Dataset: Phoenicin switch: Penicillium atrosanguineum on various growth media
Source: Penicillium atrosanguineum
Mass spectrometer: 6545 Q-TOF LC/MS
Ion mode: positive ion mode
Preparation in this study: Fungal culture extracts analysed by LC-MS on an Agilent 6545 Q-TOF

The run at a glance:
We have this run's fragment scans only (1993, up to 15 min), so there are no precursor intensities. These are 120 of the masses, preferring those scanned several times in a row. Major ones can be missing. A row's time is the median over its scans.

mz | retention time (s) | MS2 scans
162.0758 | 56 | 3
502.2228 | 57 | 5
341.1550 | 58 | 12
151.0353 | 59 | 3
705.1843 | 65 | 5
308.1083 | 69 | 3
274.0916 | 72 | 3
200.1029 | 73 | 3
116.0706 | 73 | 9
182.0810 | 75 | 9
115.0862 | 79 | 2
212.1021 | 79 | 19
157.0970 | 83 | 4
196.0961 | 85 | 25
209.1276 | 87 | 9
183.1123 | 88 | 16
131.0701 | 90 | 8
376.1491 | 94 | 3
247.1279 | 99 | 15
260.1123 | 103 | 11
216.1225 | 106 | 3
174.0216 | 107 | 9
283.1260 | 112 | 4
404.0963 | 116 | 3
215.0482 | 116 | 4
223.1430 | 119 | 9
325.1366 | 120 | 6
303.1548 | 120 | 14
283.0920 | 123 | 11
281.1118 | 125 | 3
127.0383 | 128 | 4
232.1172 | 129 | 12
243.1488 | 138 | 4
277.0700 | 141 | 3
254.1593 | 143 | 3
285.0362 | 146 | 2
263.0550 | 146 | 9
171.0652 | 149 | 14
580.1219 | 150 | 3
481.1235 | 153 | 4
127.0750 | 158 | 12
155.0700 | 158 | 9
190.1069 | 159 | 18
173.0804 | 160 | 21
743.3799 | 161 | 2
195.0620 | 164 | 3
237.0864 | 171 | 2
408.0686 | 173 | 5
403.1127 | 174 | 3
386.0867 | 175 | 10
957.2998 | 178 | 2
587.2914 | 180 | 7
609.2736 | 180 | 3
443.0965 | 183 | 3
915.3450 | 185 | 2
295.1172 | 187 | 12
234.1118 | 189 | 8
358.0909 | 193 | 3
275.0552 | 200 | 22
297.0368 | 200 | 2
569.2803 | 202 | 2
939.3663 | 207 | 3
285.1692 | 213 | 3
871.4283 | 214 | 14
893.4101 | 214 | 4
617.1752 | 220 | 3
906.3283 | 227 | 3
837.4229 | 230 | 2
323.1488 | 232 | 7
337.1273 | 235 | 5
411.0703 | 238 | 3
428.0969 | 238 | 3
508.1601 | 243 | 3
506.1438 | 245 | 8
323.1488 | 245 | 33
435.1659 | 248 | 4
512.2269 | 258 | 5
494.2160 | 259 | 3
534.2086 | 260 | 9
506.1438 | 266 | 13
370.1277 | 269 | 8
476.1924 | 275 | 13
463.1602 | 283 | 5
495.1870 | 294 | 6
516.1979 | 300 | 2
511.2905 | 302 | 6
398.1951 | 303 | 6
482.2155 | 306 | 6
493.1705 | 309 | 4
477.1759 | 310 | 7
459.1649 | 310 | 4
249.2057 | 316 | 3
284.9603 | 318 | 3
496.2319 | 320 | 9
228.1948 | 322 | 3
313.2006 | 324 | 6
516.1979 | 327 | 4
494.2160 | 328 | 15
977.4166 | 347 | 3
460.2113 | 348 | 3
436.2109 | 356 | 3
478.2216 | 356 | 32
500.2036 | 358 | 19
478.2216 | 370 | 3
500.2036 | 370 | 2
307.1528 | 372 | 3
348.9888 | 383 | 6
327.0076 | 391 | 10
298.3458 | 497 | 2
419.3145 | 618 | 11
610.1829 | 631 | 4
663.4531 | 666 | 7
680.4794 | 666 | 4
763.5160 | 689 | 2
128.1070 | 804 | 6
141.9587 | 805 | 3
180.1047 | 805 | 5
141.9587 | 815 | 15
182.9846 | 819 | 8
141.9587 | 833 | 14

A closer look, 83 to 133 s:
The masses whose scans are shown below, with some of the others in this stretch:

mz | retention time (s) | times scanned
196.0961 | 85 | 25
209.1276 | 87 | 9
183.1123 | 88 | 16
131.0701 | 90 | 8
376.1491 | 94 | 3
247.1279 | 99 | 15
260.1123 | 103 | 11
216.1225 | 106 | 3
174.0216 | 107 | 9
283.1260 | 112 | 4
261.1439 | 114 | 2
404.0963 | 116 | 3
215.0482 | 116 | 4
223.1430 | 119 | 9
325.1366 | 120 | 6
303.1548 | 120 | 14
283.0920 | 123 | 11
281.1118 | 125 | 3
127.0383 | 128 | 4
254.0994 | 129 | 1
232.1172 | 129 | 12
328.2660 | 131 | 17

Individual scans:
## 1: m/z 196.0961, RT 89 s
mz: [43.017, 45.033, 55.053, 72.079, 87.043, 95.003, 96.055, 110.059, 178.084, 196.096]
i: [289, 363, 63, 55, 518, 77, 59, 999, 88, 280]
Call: The ion is C10H14NO3+.
Assigned peaks: m/z 43.017 C2H3O+; m/z 45.033 C2H5O+; m/z 87.043 C4H7O2+; m/z 110.059 C6H8NO+ (loss of C4H6O2); m/z 196.096 C10H14NO3+ (precursor)

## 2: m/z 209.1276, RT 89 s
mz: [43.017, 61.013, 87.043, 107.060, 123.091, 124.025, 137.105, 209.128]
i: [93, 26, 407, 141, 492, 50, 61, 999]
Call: The ion is C11H17N2O2+.
Ranked candidates for C11H17N2O2 [M]+: 0.13 CC(=O)OCC[n+]1ccc(N(C)C)cc1 (in silico); 0.03 CN(C)c1cc[n+](CCCC(=O)O)cc1 (in silico); 0.84 other
Assigned peaks: m/z 43.017 C2H3O+; m/z 87.043 C4H7O2+; m/z 107.060 C6H7N2+; m/z 123.091 C7H11N2+ (loss of C4H6O2); m/z 209.128 C11H17N2O2+ (precursor)

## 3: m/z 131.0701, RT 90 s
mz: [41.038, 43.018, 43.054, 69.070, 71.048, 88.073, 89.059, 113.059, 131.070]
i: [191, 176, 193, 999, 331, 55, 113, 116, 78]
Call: [M+H]+ of Mevalolactone (C6H10O3); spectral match. CC1(O)CCOC(=O)C1.
Assigned peaks: m/z 41.038 C3H5+ (loss of C3H6O3); m/z 43.018 C2H3O+ (loss of C4H8O2); m/z 43.054 C3H7+ (loss of C3H4O3); m/z 69.070 C5H9+ (loss of CH2O3); m/z 71.048 C4H7O+ (loss of C2H4O2); m/z 89.059 C4H9O2+ (loss of C2H2O); m/z 113.059 C6H9O2+ (loss of H2O); m/z 131.070 C6H11O3+ (precursor)

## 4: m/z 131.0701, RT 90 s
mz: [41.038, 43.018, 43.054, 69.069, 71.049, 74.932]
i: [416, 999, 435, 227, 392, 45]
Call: Mevalolactone, C6H10O3, [M+H]+, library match (level 2). SMILES CC1(O)CCOC(=O)C1.
Assigned peaks: m/z 41.038 C3H5+ (loss of C3H6O3); m/z 43.018 C2H3O+ (loss of C4H8O2); m/z 43.054 C3H7+ (loss of C3H4O3); m/z 69.069 C5H9+ (loss of CH2O3); m/z 71.049 C4H7O+ (loss of C2H4O2)

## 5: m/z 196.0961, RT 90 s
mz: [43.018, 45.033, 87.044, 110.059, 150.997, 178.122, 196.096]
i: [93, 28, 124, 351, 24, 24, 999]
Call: The ion is C10H14NO3+.
Assigned peaks: m/z 43.018 C2H3O+; m/z 45.033 C2H5O+; m/z 87.044 C4H7O2+; m/z 110.059 C6H8NO+ (loss of C4H6O2); m/z 196.096 C10H14NO3+ (precursor)

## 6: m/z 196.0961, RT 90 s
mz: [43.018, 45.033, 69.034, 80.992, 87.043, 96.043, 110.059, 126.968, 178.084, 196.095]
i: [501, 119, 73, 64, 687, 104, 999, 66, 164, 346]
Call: The ion is C10H14NO3+.
Assigned peaks: m/z 43.018 C2H3O+; m/z 45.033 C2H5O+; m/z 69.034 C4H5O+; m/z 87.043 C4H7O2+; m/z 96.043 C5H6NO+; m/z 110.059 C6H8NO+ (loss of C4H6O2); m/z 196.095 C10H14NO3+ (precursor)

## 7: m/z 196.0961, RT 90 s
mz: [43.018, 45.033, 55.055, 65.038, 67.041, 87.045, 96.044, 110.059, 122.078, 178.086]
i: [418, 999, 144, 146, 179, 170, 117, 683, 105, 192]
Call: The ion is C10H14NO3+.
Assigned peaks: m/z 43.018 C2H3O+; m/z 45.033 C2H5O+; m/z 55.055 C4H7+; m/z 65.038 C5H5+; m/z 87.045 C4H7O2+; m/z 96.044 C5H6NO+; m/z 110.059 C6H8NO+ (loss of C4H6O2); m/z 178.086 C10H12NO2+ (loss of H2O)

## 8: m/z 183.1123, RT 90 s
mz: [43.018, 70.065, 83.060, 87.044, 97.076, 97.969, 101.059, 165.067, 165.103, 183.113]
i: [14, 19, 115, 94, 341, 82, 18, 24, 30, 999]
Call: Ion formula probably C9H15N2O2+.
Ranked candidates for C9H14N2O2 [M+H]+: 0.13 4-(4,5-dimethylimidazol-1-yl)butanoic acid, Cc1ncn(CCCC(=O)O)c1C; 0.87 other
Assigned peaks: m/z 43.018 C2H3O+; m/z 70.065 C4H8N+; m/z 83.060 C4H7N2+; m/z 87.044 C4H7O2+ (loss of C5H8N2); m/z 97.076 C5H9N2+ (loss of C4H6O2); m/z 101.059 C5H9O2+ (loss of C4H6N2); m/z 165.103 C9H13N2O+ (loss of H2O); m/z 183.113 C9H15N2O2+ (precursor)

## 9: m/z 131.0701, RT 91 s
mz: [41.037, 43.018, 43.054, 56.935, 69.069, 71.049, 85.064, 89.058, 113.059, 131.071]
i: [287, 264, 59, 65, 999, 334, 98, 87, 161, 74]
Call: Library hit: Mevalolactone; C6H10O3; [M+H]+; CC1(O)CCOC(=O)C1.
Assigned peaks: m/z 41.037 C3H5+ (loss of C3H6O3); m/z 43.018 C2H3O+ (loss of C4H8O2); m/z 43.054 C3H7+ (loss of C3H4O3); m/z 69.069 C5H9+ (loss of CH2O3); m/z 71.049 C4H7O+ (loss of C2H4O2); m/z 85.064 C5H9O+ (loss of CH2O2); m/z 113.059 C6H9O2+ (loss of H2O); m/z 131.071 C6H11O3+ (precursor)

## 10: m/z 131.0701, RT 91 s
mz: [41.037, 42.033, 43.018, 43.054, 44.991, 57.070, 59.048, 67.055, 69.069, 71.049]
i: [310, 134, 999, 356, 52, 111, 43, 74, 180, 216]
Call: [M+H]+ of Mevalolactone (C6H10O3); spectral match. CC1(O)CCOC(=O)C1.
Assigned peaks: m/z 43.018 C2H3O+ (loss of C4H8O2); m/z 43.054 C3H7+ (loss of C3H4O3); m/z 57.070 C4H9+ (loss of C2H2O3); m/z 59.048 C3H7O+ (loss of C3H4O2); m/z 67.055 C5H7+ (loss of CH2O2 + H2O); m/z 71.049 C4H7O+ (loss of C2H4O2)

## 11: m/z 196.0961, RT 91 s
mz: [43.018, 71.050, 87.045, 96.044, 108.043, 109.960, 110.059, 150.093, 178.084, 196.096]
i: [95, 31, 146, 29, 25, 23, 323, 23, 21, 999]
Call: The ion is C10H14NO3+.
Assigned peaks: m/z 43.018 C2H3O+; m/z 71.050 C4H7O+; m/z 87.045 C4H7O2+; m/z 96.044 C5H6NO+; m/z 108.043 C6H6NO+ (loss of C4H8O2); m/z 110.059 C6H8NO+ (loss of C4H6O2); m/z 196.096 C10H14NO3+ (precursor)

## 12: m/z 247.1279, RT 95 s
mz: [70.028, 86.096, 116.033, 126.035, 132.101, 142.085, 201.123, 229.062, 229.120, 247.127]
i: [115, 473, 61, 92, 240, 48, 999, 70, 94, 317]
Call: Ion C10H19N2O5+, likely [M+H]+ of C10H18N2O5; structure open.
Ranked candidates for C10H18N2O5 [M+H]+: 0.43 beta-Aspartylleucine, CC(C)CC(NC(=O)CC(N)C(=O)O)C(=O)O; 0.03 Asp-Ile, CCC(C)C(NC(=O)C(N)CC(=O)O)C(=O)O; 0.54 other
Assigned peaks: m/z 70.028 C3H4NO+; m/z 86.096 C5H12N+; m/z 116.033 C4H6NO3+; m/z 132.101 C6H14NO2+; m/z 201.123 C9H17N2O3+ (loss of CH2O2); m/z 247.127 C10H19N2O5+ (precursor)

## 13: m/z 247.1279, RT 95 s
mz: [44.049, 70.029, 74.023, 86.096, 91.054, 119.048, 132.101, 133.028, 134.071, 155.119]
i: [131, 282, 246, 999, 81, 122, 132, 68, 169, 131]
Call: Ion C10H19N2O5+, likely [M+H]+ of C10H18N2O5; structure open.
Ranked candidates for C10H18N2O5 [M+H]+: 0.50 beta-Aspartylleucine, CC(C)CC(NC(=O)CC(N)C(=O)O)C(=O)O; 0.50 other
Assigned peaks: m/z 44.049 C2H6N+; m/z 70.029 C3H4NO+; m/z 74.023 C2H4NO2+; m/z 86.096 C5H12N+; m/z 91.054 C7H7+; m/z 119.048 C8H7O+; m/z 132.101 C6H14NO2+; m/z 133.028 C8H5O2+

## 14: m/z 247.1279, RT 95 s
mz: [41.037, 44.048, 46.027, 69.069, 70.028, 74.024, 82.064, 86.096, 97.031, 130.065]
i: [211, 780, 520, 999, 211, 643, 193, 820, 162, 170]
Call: Ion C10H19N2O5+, likely [M+H]+ of C10H18N2O5; structure open.
Ranked candidates for C10H18N2O5 [M+H]+: 0.38 beta-Aspartylleucine, CC(C)CC(NC(=O)CC(N)C(=O)O)C(=O)O; 0.04 Leu-Asp, CC(C)CC(N)C(=O)NC(CC(=O)O)C(=O)O; 0.58 other
Assigned peaks: m/z 44.048 C2H6N+; m/z 69.069 C5H9+; m/z 70.028 C3H4NO+; m/z 74.024 C2H4NO2+; m/z 82.064 C5H8N+; m/z 86.096 C5H12N+; m/z 130.065 C9H8N+

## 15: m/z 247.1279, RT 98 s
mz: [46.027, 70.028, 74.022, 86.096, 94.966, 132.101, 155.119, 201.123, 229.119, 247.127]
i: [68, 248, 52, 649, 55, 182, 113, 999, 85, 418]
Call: Ion C10H19N2O5+, likely [M+H]+ of C10H18N2O5; structure open.
Ranked candidates for C10H18N2O5 [M+H]+: 0.43 beta-Aspartylleucine, CC(C)CC(NC(=O)CC(N)C(=O)O)C(=O)O; 0.03 Asp-Ile, CCC(C)C(NC(=O)C(N)CC(=O)O)C(=O)O; 0.54 other
Assigned peaks: m/z 70.028 C3H4NO+; m/z 74.022 C2H4NO2+; m/z 86.096 C5H12N+; m/z 132.101 C6H14NO2+; m/z 201.123 C9H17N2O3+ (loss of CH2O2); m/z 229.119 C10H17N2O4+ (loss of H2O); m/z 247.127 C10H19N2O5+ (precursor)

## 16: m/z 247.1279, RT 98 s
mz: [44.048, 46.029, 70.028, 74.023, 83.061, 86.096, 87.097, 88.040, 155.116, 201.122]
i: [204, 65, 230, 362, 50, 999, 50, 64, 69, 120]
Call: Ion C10H19N2O5+, likely [M+H]+ of C10H18N2O5; structure open.
Ranked candidates for C10H18N2O5 [M+H]+: 0.50 beta-Aspartylleucine, CC(C)CC(NC(=O)CC(N)C(=O)O)C(=O)O; 0.50 other
Assigned peaks: m/z 44.048 C2H6N+; m/z 46.029 CH4NO+; m/z 70.028 C3H4NO+; m/z 74.023 C2H4NO2+; m/z 83.061 C4H7N2+; m/z 86.096 C5H12N+; m/z 88.040 C3H6NO2+; m/z 201.122 C9H17N2O3+ (loss of CH2O2)

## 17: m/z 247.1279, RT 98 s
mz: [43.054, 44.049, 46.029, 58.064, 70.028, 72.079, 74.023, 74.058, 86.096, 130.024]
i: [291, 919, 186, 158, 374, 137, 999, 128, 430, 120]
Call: Ion C10H19N2O5+, likely [M+H]+ of C10H18N2O5; structure open.
Ranked candidates for C10H18N2O5 [M+H]+: 0.38 beta-Aspartylleucine, CC(C)CC(NC(=O)CC(N)C(=O)O)C(=O)O; 0.04 Leu-Asp, CC(C)CC(N)C(=O)NC(CC(=O)O)C(=O)O; 0.58 other
Assigned peaks: m/z 43.054 C3H7+; m/z 44.049 C2H6N+; m/z 46.029 CH4NO+; m/z 58.064 C3H8N+; m/z 70.028 C3H4NO+; m/z 74.023 C2H4NO2+; m/z 86.096 C5H12N+

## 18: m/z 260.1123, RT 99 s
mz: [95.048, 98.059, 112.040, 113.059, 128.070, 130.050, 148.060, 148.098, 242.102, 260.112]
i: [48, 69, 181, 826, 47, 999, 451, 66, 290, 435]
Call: Ion C11H18NO6+, likely [M+H]+ of C11H17NO6; structure open.
Assigned peaks: m/z 98.059 C5H8NO+; m/z 112.040 C5H6NO2+; m/z 113.059 C6H9O2+; m/z 128.070 C6H10NO2+; m/z 130.050 C5H8NO3+; m/z 148.060 C5H10NO4+; m/z 242.102 C11H16NO5+ (loss of H2O); m/z 260.112 C11H18NO6+ (precursor)

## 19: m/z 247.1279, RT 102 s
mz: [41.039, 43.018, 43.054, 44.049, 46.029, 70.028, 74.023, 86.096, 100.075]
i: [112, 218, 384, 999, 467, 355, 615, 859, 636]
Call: Ion C10H19N2O5+, likely [M+H]+ of C10H18N2O5; structure open. Class: Carboxylic acids and derivatives.
Ranked candidates for C10H18N2O5 [M+H]+: 0.38 beta-Aspartylleucine, CC(C)CC(NC(=O)CC(N)C(=O)O)C(=O)O; 0.04 Leu-Asp, CC(C)CC(N)C(=O)NC(CC(=O)O)C(=O)O; 0.58 other
Assigned peaks: m/z 41.039 C3H5+; m/z 43.018 C2H3O+; m/z 43.054 C3H7+; m/z 44.049 C2H6N+; m/z 46.029 CH4NO+; m/z 70.028 C3H4NO+; m/z 74.023 C2H4NO2+; m/z 86.096 C5H12N+; m/z 100.075 C5H10NO+

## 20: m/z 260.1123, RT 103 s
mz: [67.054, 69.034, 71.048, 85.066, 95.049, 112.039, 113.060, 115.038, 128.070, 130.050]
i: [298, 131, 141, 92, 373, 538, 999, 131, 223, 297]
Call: Ion formula probably C11H18NO6+.
Assigned peaks: m/z 67.054 C5H7+; m/z 69.034 C4H5O+; m/z 71.048 C4H7O+; m/z 95.049 C6H7O+; m/z 112.039 C5H6NO2+; m/z 113.060 C6H9O2+; m/z 115.038 C5H7O3+; m/z 128.070 C6H10NO2+; m/z 130.050 C5H8NO3+

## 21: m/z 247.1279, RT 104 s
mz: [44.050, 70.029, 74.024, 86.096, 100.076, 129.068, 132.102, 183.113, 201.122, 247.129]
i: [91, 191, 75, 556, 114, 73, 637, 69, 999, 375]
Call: Ion C10H19N2O5+, likely [M+H]+ of C10H18N2O5; structure open.
Ranked candidates for C10H18N2O5 [M+H]+: 0.43 beta-Aspartylleucine, CC(C)CC(NC(=O)CC(N)C(=O)O)C(=O)O; 0.03 Asp-Ile, CCC(C)C(NC(=O)C(N)CC(=O)O)C(=O)O; 0.54 other
Assigned peaks: m/z 44.050 C2H6N+; m/z 70.029 C3H4NO+; m/z 74.024 C2H4NO2+; m/z 86.096 C5H12N+; m/z 100.076 C5H10NO+; m/z 132.102 C6H14NO2+; m/z 183.113 C9H15N2O2+ (loss of CH2O2 + H2O); m/z 201.122 C9H17N2O3+ (loss of CH2O2); m/z 247.129 C10H19N2O5+ (precursor)

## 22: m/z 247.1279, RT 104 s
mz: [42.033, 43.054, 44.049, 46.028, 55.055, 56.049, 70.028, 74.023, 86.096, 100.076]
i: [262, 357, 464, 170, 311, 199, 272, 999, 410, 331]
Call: Ion C10H19N2O5+, likely [M+H]+ of C10H18N2O5; structure open. Class: Carboxylic acids and derivatives.
Ranked candidates for C10H18N2O5 [M+H]+: 0.38 beta-Aspartylleucine, CC(C)CC(NC(=O)CC(N)C(=O)O)C(=O)O; 0.04 Leu-Asp, CC(C)CC(N)C(=O)NC(CC(=O)O)C(=O)O; 0.58 other
Assigned peaks: m/z 42.033 C2H4N+; m/z 43.054 C3H7+; m/z 44.049 C2H6N+; m/z 46.028 CH4NO+; m/z 55.055 C4H7+; m/z 56.049 C3H6N+; m/z 70.028 C3H4NO+; m/z 74.023 C2H4NO2+; m/z 86.096 C5H12N+; m/z 100.076 C5H10NO+

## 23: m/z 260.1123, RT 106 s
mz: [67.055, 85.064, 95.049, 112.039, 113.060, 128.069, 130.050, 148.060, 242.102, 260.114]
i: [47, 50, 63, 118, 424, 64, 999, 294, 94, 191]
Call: Ion C11H18NO6+, likely [M+H]+ of C11H17NO6; structure open.
Assigned peaks: m/z 85.064 C5H9O+; m/z 95.049 C6H7O+; m/z 112.039 C5H6NO2+; m/z 113.060 C6H9O2+; m/z 128.069 C6H10NO2+; m/z 130.050 C5H8NO3+; m/z 148.060 C5H10NO4+; m/z 242.102 C11H16NO5+ (loss of H2O); m/z 260.114 C11H18NO6+ (precursor)

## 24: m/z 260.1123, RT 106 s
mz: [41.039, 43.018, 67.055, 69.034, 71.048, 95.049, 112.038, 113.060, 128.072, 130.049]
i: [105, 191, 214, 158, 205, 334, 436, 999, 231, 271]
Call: Ion formula probably C11H18NO6+.
Assigned peaks: m/z 41.039 C3H5+; m/z 43.018 C2H3O+; m/z 67.055 C5H7+; m/z 69.034 C4H5O+; m/z 71.048 C4H7O+; m/z 95.049 C6H7O+; m/z 112.038 C5H6NO2+; m/z 113.060 C6H9O2+; m/z 130.049 C5H8NO3+

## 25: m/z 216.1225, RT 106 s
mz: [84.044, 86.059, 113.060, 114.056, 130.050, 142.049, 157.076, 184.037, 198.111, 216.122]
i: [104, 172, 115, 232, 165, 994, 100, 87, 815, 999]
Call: Ion C10H18NO4+, likely [M+H]+ of C10H17NO4; structure open.
Ranked candidates for C10H17NO4 [M+H]+: 0.24 CC(C)(O)CCN1C(=O)CCC1C(=O)O; 0.06 1-(5-hydroxypentyl)-5-oxopyrrolidine-2-carboxylic acid, O=C(O)C1CCC(=O)N1CCCCCO; 0.70 other
Assigned peaks: m/z 84.044 C4H6NO+; m/z 86.059 C4H8NO+; m/z 113.060 C6H9O2+; m/z 130.050 C5H8NO3+ (loss of C5H10O); m/z 142.049 C6H8NO3+ (loss of C4H10O); m/z 198.111 C10H16NO3+ (loss of H2O); m/z 216.122 C10H18NO4+ (precursor)

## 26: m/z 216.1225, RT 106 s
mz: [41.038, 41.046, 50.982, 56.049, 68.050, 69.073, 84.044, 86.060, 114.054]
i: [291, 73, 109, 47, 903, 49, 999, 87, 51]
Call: Ion C10H18NO4+, likely [M+H]+ of C10H17NO4; structure open.
Ranked candidates for C10H17NO4 [M+H]+: 0.35 1-(5-hydroxypentyl)-5-oxopyrrolidine-2-carboxylic acid, O=C(O)C1CCC(=O)N1CCCCCO; 0.03 CC(C)(O)CCN1C(=O)CCC1C(=O)O; 0.62 other
Assigned peaks: m/z 41.038 C3H5+; m/z 56.049 C3H6N+; m/z 68.050 C4H6N+; m/z 84.044 C4H6NO+; m/z 86.060 C4H8NO+; m/z 114.054 C5H8NO2+

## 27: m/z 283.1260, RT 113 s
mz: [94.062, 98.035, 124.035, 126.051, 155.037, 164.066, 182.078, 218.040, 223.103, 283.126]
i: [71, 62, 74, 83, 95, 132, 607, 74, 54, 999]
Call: Ion C11H20N2NaO5+, likely [M+Na]+ of C11H20N2O5; structure open. Class: Carboxylic acids and derivatives.
Assigned peaks: m/z 94.062 C4H9NNa+; m/z 126.051 C4H9NNaO2+; m/z 182.078 C7H13NNaO3+; m/z 223.103 C9H16N2NaO3+ (loss of C2H4O2); m/z 283.126 C11H20N2NaO5+ (precursor)

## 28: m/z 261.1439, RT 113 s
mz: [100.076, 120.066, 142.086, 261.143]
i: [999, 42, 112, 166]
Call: Elutes with scan 27, and together they fit one molecule, C11H20N2O5, as [M+Na]+ there and [M+H]+ here. That would make the ion C11H21N2O5+.
Ranked candidates for C11H20N2O5 [M+H]+: 0.21 CC(=O)NCCCCC(=O)NC(C(=O)O)C(C)O (in silico); 0.79 other
Assigned peaks: m/z 100.076 C5H10NO+; m/z 120.066 C4H10NO3+; m/z 142.086 C7H12NO2+; m/z 261.143 C11H21N2O5+ (precursor)

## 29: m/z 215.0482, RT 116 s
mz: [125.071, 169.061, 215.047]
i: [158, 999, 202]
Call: Ion formula probably C8H11N2O3S+.
Assigned peaks: m/z 125.071 C6H9N2O+ (loss of C2H2O2S); m/z 169.061 C7H9N2O3+ (loss of CH2S); m/z 215.047 C8H11N2O3S+ (precursor)

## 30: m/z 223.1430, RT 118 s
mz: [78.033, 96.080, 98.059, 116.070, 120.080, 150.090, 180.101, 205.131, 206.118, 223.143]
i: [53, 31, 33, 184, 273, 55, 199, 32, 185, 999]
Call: The ion is C12H19N2O2+.
Assigned peaks: m/z 78.033 C5H4N+; m/z 96.080 C6H10N+; m/z 98.059 C5H8NO+; m/z 116.070 C5H10NO2+; m/z 120.080 C8H10N+; m/z 180.101 C10H14NO2+ (loss of C2H5N); m/z 206.118 C12H16NO2+ (loss of NH3); m/z 223.143 C12H19N2O2+ (precursor)

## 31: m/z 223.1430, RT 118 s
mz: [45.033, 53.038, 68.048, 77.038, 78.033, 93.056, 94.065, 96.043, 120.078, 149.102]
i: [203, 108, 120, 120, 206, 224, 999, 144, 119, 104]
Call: The ion is C12H19N2O2+.
Assigned peaks: m/z 45.033 C2H5O+; m/z 53.038 C4H5+; m/z 68.048 C4H6N+; m/z 77.038 C6H5+; m/z 78.033 C5H4N+; m/z 94.065 C6H8N+; m/z 96.043 C5H6NO+

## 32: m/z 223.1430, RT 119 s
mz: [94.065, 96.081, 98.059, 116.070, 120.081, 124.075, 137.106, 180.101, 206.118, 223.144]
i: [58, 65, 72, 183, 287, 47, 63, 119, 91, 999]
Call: The ion is C12H19N2O2+.
Assigned peaks: m/z 94.065 C6H8N+; m/z 96.081 C6H10N+; m/z 98.059 C5H8NO+; m/z 116.070 C5H10NO2+; m/z 120.081 C8H10N+; m/z 124.075 C7H10NO+ (loss of C5H9NO); m/z 180.101 C10H14NO2+ (loss of C2H5N); m/z 206.118 C12H16NO2+ (loss of NH3); m/z 223.144 C12H19N2O2+ (precursor)

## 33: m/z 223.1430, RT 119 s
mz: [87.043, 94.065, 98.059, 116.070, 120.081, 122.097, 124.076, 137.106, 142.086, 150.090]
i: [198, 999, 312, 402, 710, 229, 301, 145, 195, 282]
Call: The ion is C12H19N2O2+.
Assigned peaks: m/z 87.043 C4H7O2+; m/z 94.065 C6H8N+; m/z 98.059 C5H8NO+; m/z 116.070 C5H10NO2+; m/z 120.081 C8H10N+; m/z 122.097 C8H12N+; m/z 124.076 C7H10NO+ (loss of C5H9NO); m/z 142.086 C7H12NO2+ (loss of C5H7N); m/z 150.090 C9H12NO+ (loss of C3H7NO)

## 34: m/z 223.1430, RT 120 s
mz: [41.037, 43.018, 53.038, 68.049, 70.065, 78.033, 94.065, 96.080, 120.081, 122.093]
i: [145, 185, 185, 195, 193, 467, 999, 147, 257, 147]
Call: The ion is C12H19N2O2+.
Assigned peaks: m/z 43.018 C2H3O+; m/z 53.038 C4H5+; m/z 68.049 C4H6N+; m/z 70.065 C4H8N+; m/z 78.033 C5H4N+; m/z 94.065 C6H8N+; m/z 96.080 C6H10N+; m/z 120.081 C8H10N+

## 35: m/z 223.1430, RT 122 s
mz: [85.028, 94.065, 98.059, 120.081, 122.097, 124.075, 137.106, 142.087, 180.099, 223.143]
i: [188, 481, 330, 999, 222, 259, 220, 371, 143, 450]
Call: The ion is C12H19N2O2+.
Assigned peaks: m/z 85.028 C4H5O2+; m/z 94.065 C6H8N+; m/z 98.059 C5H8NO+; m/z 120.081 C8H10N+; m/z 122.097 C8H12N+; m/z 124.075 C7H10NO+ (loss of C5H9NO); m/z 137.106 C8H13N2+ (loss of C4H6O2); m/z 142.087 C7H12NO2+ (loss of C5H7N); m/z 223.143 C12H19N2O2+ (precursor)

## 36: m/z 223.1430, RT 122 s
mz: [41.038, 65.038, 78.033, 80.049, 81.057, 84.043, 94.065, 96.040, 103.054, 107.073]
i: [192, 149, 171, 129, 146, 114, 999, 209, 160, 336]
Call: The ion is C12H19N2O2+.
Assigned peaks: m/z 41.038 C3H5+; m/z 65.038 C5H5+; m/z 78.033 C5H4N+; m/z 80.049 C5H6N+; m/z 84.043 C4H6NO+; m/z 94.065 C6H8N+; m/z 103.054 C8H7+; m/z 107.073 C7H9N+•

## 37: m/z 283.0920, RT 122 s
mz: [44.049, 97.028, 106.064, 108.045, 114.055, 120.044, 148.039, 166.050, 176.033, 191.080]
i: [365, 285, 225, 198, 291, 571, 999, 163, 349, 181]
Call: Ion C12H15N2O6+, likely [M+H]+ of C12H14N2O6; structure open. A better scan would help confirm this.
Assigned peaks: m/z 44.049 C2H6N+; m/z 97.028 C5H5O2+; m/z 106.064 C7H8N+; m/z 108.045 C6H6NO+; m/z 114.055 C5H8NO2+; m/z 120.044 C7H6NO+; m/z 148.039 C8H6NO2+; m/z 166.050 C8H8NO3+; m/z 176.033 C9H6NO3+; m/z 191.080 C10H11N2O2+ (loss of C2H4O4)

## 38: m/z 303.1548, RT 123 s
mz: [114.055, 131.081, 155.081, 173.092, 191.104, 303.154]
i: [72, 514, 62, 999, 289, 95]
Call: Likely CC(=O)NC(CCCN(O)C(=O)C=C(C)CCO)C(=O)O (C13H22N2O6, [M+H]+).
Ranked candidates for C13H22N2O6 [M+H]+: 0.72 CC(=O)NC(CCCN(O)C(=O)C=C(C)CCO)C(=O)O; 0.28 other
Assigned peaks: m/z 114.055 C5H8NO2+; m/z 131.081 C5H11N2O2+; m/z 155.081 C7H11N2O2+; m/z 173.092 C7H13N2O3+; m/z 303.154 C13H23N2O6+ (precursor)

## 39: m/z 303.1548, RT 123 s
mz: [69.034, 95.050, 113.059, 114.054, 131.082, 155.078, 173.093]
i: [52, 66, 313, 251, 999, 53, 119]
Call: Tentatively CC(=O)NC(CCCN(O)C(=O)C=C(C)CCO)C(=O)O (C13H22N2O6, [M+H]+).
Ranked candidates for C13H22N2O6 [M+H]+: 0.67 CC(=O)NC(CCCN(O)C(=O)C=C(C)CCO)C(=O)O; 0.33 other
Assigned peaks: m/z 69.034 C4H5O+; m/z 95.050 C6H7O+; m/z 113.059 C6H9O2+; m/z 114.054 C5H8NO2+; m/z 131.082 C5H11N2O2+

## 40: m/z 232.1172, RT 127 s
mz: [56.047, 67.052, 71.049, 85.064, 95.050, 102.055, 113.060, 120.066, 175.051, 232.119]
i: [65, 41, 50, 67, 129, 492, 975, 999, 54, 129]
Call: Ion C10H18NO5+, likely [M+H]+ of C10H17NO5; structure open.
Ranked candidates for C10H17NO5 [M+H]+: 0.21 CC(=CC(=O)N(O)CCCC(=O)O)CCO (in silico); 0.79 other
Assigned peaks: m/z 71.049 C4H7O+; m/z 85.064 C5H9O+; m/z 95.050 C6H7O+; m/z 102.055 C4H8NO2+; m/z 113.060 C6H9O2+; m/z 120.066 C4H10NO3+; m/z 232.119 C10H18NO5+ (precursor)

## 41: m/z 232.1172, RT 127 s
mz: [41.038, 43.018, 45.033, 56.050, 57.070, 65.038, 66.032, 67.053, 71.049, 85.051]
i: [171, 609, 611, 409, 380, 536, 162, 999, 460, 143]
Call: Ion C10H18NO5+, likely [M+H]+ of C10H17NO5; structure open.
Ranked candidates for C10H17NO5 [M+H]+: 0.15 CC(=CC(=O)N(O)CCCC(=O)O)CCO (in silico); 0.85 other
Assigned peaks: m/z 41.038 C3H5+; m/z 43.018 C2H3O+; m/z 45.033 C2H5O+; m/z 56.050 C3H6N+; m/z 57.070 C4H9+; m/z 65.038 C5H5+; m/z 67.053 C5H7+; m/z 71.049 C4H7O+

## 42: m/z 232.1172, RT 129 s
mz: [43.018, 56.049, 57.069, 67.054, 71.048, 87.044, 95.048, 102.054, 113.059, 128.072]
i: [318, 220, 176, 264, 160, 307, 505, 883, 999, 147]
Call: Ion C10H18NO5+, likely [M+H]+ of C10H17NO5; structure open.
Ranked candidates for C10H17NO5 [M+H]+: 0.18 CC(=CC(=O)N(O)CCCC(=O)O)CCO (in silico); 0.82 other
Assigned peaks: m/z 43.018 C2H3O+; m/z 56.049 C3H6N+; m/z 57.069 C4H9+; m/z 67.054 C5H7+; m/z 71.048 C4H7O+; m/z 87.044 C4H7O2+; m/z 95.048 C6H7O+; m/z 102.054 C4H8NO2+; m/z 113.059 C6H9O2+

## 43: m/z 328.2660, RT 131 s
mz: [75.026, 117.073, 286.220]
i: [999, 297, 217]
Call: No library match. Formula candidates: C19H38NOS+ 0.25. Losses from the precursor: C3H6 to 286.220.

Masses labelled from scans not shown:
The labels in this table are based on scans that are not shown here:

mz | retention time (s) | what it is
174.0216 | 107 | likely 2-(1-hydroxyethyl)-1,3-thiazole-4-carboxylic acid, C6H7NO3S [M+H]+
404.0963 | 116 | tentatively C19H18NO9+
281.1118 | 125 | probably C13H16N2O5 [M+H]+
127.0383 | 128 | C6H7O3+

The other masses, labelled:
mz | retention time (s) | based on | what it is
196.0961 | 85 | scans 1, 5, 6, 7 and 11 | C10H14NO3+
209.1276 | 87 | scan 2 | C11H17N2O2+
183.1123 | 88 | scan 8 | tentatively C9H15N2O2+
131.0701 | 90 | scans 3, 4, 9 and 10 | putatively Mevalolactone, C6H10O3 [M+H]+
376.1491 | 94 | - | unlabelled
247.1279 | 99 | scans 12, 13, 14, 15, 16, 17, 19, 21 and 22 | probably C10H18N2O5 [M+H]+
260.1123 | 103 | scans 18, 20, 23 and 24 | probably C11H17NO6 [M+H]+
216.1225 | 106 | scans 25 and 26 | probably C10H17NO4 [M+H]+
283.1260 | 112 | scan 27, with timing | probably [M+Na]+ of the molecule that gives 261.1439 (C11H20N2O5)
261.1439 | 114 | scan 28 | probably C11H20N2O5 [M+H]+
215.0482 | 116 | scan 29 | tentatively C8H11N2O3S+
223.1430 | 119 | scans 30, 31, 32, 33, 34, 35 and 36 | C12H19N2O2+
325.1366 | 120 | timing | probably [M+Na]+ of the molecule that gives 303.1548 (likely CC(=O)NC(CCCN(O)C(=O)C=C(C)CCO)C(=O)O)
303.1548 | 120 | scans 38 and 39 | likely CC(=O)NC(CCCN(O)C(=O)C=C(C)CCO)C(=O)O, C13H22N2O6 [M+H]+
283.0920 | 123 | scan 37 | probably C12H14N2O6 [M+H]+
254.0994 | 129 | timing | probably [M+Na]+ of the molecule that gives 232.1172 (C10H17NO5)
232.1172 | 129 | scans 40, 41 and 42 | probably C10H17NO5 [M+H]+
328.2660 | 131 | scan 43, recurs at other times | unlabelled (perhaps background, or a peak's tail)

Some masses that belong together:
- At 114 s, 2 masses probably come from one molecule, C11H20N2O5: 261.1439 [M+H]+ and 283.1260 [M+Na]+.
- At 120 s, 2 masses probably come from one molecule, likely CC(=O)NC(CCCN(O)C(=O)C=C(C)CCO)C(=O)O (C13H22N2O6): 303.1548 [M+H]+ and 325.1366 [M+Na]+.
- At 129 s, 2 masses probably come from one molecule, C10H17NO5: 232.1172 [M+H]+ and 254.0994 [M+Na]+.